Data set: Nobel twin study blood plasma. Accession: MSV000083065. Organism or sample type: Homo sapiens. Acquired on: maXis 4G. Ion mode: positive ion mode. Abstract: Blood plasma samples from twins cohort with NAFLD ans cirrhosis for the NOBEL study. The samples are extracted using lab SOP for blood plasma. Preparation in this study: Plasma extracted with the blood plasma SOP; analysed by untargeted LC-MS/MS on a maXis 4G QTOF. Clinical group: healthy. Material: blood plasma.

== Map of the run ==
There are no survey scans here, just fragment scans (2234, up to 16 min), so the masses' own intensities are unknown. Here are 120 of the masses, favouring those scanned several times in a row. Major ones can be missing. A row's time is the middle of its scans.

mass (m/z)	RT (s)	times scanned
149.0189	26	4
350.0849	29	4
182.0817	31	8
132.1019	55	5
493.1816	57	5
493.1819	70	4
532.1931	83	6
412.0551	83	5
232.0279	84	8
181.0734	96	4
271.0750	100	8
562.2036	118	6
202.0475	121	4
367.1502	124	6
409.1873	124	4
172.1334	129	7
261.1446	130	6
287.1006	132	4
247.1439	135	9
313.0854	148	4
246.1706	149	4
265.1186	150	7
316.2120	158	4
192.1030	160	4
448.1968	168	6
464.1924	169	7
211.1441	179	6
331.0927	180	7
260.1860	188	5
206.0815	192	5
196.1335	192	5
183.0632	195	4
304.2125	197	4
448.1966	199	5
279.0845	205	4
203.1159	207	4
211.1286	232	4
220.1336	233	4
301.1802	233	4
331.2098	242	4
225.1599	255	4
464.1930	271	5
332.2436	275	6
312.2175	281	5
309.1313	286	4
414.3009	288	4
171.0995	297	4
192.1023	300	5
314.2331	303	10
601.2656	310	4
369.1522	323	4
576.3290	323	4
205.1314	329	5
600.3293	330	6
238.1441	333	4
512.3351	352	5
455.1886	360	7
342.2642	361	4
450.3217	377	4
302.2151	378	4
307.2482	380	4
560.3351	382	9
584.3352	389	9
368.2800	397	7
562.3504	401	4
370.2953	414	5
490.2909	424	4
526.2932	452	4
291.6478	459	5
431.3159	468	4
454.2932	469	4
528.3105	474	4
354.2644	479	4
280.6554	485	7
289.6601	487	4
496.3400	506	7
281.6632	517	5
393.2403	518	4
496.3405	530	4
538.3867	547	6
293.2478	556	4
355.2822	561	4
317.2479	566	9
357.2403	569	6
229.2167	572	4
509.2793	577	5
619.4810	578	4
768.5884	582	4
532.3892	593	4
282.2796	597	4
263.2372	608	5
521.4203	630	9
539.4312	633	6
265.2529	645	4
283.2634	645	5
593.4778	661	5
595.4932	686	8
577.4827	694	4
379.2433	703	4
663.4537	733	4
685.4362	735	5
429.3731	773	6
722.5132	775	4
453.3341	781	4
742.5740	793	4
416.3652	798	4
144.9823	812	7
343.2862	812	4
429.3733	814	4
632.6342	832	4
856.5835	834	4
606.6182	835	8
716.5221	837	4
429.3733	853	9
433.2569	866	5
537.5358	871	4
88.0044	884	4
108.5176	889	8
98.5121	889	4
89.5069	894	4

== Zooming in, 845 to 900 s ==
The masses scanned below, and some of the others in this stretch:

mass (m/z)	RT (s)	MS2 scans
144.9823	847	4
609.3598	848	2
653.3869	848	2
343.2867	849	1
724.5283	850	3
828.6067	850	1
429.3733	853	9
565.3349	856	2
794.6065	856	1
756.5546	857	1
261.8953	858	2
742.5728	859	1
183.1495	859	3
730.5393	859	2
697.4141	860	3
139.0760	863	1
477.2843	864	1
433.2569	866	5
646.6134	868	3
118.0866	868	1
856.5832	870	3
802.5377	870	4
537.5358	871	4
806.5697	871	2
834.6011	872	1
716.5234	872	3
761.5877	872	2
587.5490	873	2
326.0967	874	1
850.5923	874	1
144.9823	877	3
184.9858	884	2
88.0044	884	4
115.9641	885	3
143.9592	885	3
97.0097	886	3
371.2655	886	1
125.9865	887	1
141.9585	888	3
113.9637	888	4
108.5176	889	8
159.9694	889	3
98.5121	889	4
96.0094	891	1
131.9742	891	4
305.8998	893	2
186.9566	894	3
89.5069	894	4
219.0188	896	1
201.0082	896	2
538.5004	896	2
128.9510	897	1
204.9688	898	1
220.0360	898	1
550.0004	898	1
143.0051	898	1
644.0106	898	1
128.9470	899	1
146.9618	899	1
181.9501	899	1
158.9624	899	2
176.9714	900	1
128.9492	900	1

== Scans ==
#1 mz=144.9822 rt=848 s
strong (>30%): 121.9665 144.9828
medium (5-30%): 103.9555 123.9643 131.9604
Reads as inorganic or metal-containing ion.

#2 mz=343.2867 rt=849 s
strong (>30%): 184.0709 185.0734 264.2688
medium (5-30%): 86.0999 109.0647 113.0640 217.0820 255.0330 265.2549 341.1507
Fragments with one fitting formula: 109.0647 C7H9O+. No formula scored well. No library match.

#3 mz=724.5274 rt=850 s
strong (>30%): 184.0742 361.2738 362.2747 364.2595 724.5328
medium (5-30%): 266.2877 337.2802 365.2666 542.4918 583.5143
Composition C41H75NO7P+; not identified further.

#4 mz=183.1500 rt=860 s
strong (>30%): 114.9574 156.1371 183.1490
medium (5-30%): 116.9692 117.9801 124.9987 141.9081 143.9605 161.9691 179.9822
No formula scored well. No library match.

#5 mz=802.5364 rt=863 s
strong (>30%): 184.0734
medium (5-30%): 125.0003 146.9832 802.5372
Tentative composition C44H78NNaO8P+. Class: Glycerophospholipids.

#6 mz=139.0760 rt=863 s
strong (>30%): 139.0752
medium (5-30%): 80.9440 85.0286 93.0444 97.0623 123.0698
Tentative composition C8H11O2+. This scan alone may not settle the call.

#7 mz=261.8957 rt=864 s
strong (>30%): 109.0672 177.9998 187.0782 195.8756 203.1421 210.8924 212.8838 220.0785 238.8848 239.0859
Tentative composition C4H2BrNNaO6+. This scan alone may not settle the call. Some main peaks are unassigned, so the spectrum may be mixed.

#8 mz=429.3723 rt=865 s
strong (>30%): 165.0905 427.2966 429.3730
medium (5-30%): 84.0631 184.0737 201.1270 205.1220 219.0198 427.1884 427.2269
Composition C29H49O2+; not identified further. This scan alone may not settle the call. Some main peaks are unassigned, so the spectrum may be mixed.

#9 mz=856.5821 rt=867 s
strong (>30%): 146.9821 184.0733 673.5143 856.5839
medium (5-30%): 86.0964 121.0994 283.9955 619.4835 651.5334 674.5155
Tentative composition C48H84NNaO8P+. Class: Glycerophospholipids. This scan alone may not settle the call.
Peaks: m/z 86.0964 C5H12N+; m/z 146.9821 C2H5NaO4P+; m/z 619.4835 C36H69NaO4P+; m/z 673.5143 C36H75NaO7P+; m/z 856.5839 C48H84NNaO8P+ (precursor)

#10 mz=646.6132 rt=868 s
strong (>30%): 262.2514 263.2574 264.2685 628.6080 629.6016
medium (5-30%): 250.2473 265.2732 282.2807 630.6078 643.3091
Lipid: Cer 18:1;O2/24:2 (C42H79NO3, [M+H]+).
Peaks: m/z 264.2685 C18H34N+

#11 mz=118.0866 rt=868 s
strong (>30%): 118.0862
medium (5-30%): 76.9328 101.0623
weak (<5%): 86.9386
Composition C5H12NO2+; not identified further. This scan alone may not settle the call.

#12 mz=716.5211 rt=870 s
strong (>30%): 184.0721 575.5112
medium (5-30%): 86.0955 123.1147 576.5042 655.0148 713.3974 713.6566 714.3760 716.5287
Tentative composition C39H75NO8P+.

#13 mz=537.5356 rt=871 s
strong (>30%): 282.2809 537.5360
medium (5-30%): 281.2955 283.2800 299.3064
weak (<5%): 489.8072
Tentative composition C34H69N2O2+. This scan alone may not settle the call.

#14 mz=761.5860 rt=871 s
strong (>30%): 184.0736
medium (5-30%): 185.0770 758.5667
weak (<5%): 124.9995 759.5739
Probably PC 34:1, C42H82NO8P, as [M+H]+. The selected precursor is its M+1 isotope peak.

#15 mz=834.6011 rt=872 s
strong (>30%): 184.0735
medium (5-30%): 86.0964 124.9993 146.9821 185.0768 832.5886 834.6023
[M+H]+ of PC 40:6, C48H84NO8P.
Peaks: m/z 86.0964 C5H12N+; m/z 124.9993 C2H6O4P+; m/z 184.0735 C5H15NO4P+; m/z 834.6023 C48H85NO8P+ (precursor)

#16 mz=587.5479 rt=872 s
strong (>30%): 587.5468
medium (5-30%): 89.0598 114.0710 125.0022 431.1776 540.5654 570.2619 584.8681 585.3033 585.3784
Tentative composition C36H72N2NaO2+. This ion alone may not settle the call.

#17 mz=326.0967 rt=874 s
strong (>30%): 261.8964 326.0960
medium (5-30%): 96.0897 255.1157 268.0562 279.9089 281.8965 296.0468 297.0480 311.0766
Tentative composition C17H16N3O2S+. This scan alone may not settle the call.

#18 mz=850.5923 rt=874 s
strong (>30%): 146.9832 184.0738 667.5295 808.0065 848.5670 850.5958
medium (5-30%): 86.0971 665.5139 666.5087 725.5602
Tentative composition C46H86NNaO9P+. This scan alone may not settle the call.

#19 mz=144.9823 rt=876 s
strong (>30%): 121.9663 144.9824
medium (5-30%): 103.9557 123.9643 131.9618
Reads as inorganic or metal-containing ion.

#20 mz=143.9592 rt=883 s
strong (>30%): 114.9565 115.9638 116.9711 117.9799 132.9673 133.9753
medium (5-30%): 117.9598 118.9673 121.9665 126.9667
Reads as inorganic or metal-containing ion.

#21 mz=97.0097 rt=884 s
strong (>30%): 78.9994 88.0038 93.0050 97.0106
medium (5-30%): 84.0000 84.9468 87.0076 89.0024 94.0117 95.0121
Composition C2H3F2O2+; not identified further. Some main peaks are unassigned, so the spectrum may be mixed.

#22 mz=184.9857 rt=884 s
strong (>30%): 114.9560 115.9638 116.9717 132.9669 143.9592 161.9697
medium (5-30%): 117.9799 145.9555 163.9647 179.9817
Reads as inorganic or metal-containing ion.

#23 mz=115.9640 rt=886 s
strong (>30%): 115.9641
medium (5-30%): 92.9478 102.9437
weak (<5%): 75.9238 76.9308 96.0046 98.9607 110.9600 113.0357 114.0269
Reads as inorganic or metal-containing ion.

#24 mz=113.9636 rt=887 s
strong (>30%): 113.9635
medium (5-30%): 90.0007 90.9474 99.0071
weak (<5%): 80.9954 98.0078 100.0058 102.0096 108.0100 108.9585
Reads as iron adduct ion (FeC2H4NO+). This scan alone may not settle the call.

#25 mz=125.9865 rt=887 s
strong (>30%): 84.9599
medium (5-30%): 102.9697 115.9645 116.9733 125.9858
Reads as inorganic or metal-containing ion.

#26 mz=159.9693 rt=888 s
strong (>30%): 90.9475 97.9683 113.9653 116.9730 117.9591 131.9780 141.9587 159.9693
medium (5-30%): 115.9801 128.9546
Reads as inorganic or metal-containing ion.

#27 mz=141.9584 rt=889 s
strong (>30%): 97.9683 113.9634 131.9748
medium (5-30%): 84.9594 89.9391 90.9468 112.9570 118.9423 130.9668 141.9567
Reads as inorganic or metal-containing ion.

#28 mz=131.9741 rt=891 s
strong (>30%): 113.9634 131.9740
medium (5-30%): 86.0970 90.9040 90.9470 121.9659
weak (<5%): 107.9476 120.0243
Reads as inorganic or metal-containing ion.

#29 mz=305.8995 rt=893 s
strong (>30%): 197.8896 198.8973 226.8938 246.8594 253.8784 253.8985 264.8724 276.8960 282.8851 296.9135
Reads as inorganic or metal-containing ion.

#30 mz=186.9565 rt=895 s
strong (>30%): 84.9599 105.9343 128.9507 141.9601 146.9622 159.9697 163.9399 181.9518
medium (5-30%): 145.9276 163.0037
Reads as inorganic or metal-containing ion.

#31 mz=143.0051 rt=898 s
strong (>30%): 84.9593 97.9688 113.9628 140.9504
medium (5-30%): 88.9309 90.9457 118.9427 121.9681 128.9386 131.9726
Reads as inorganic or metal-containing ion.

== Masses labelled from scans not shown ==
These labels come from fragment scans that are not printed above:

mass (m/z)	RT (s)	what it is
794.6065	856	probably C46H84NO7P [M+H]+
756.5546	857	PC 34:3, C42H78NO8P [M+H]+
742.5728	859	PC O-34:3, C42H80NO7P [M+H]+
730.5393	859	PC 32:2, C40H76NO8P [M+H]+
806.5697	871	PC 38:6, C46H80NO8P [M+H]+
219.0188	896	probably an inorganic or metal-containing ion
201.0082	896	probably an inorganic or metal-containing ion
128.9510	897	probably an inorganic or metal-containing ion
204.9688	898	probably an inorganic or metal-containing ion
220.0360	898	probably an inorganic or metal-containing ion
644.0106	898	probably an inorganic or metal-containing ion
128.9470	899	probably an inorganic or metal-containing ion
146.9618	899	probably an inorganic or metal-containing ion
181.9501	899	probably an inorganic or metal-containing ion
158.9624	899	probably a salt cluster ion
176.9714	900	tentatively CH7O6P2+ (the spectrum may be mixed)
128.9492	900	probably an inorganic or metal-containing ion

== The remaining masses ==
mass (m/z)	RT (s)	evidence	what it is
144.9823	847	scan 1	probably an inorganic or metal-containing ion
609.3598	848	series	likely an ethoxylated polymer, in a series with steps of C2H4O
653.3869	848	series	likely an ethoxylated polymer, in a series with steps of C2H4O
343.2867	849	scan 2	no label
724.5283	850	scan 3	probably C41H75NO7P+
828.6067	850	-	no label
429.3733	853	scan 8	probably C29H49O2+ (the spectrum may be mixed)
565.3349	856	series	likely an ethoxylated polymer, in a series with steps of C2H4O
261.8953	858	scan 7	tentatively C4H2BrNNaO6+ (the spectrum may be mixed)
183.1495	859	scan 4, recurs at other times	no label (perhaps background, or a peak's tail)
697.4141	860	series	likely an ethoxylated polymer, in a series with steps of C2H4O
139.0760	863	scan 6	tentatively C8H11O2+
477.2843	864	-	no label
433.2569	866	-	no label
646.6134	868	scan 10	Cer 18:1;O2/24:2, C42H79NO3 [M+H]+
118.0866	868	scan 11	probably C5H12NO2+
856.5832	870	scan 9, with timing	probably [M+Na]+ of the molecule that gives 834.6011 (PC 40:6)
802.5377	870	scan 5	tentatively C44H78NNaO8P+
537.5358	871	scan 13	tentatively C34H69N2O2+
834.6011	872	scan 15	PC 40:6, C48H84NO8P [M+H]+
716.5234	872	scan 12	tentatively C39H75NO8P+
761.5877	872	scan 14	perhaps an isotope peak of C42H83NO8P+
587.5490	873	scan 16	tentatively C36H72N2NaO2+
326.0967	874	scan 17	tentatively C17H16N3O2S+
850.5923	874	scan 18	tentatively C46H86NNaO9P+
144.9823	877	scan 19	probably an inorganic or metal-containing ion
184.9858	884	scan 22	probably an inorganic or metal-containing ion
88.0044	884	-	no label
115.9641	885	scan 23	probably an inorganic or metal-containing ion
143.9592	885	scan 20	probably an inorganic or metal-containing ion
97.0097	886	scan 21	probably C2H3F2O2+ (the spectrum may be mixed)
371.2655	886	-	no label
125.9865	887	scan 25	probably an inorganic or metal-containing ion
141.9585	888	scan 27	probably an inorganic or metal-containing ion
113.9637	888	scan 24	probably an iron adduct ion
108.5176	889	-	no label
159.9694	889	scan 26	probably an inorganic or metal-containing ion
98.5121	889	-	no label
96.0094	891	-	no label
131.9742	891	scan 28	probably an inorganic or metal-containing ion
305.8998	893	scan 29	probably an inorganic or metal-containing ion
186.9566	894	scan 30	probably an inorganic or metal-containing ion
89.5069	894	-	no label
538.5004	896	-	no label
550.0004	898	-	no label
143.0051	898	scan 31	probably an inorganic or metal-containing ion

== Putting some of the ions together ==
- At 872 s, 2 masses probably come from one molecule, PC 40:6 (C48H84NO8P): 834.6011 [M+H]+ and 856.5832 [M+Na]+.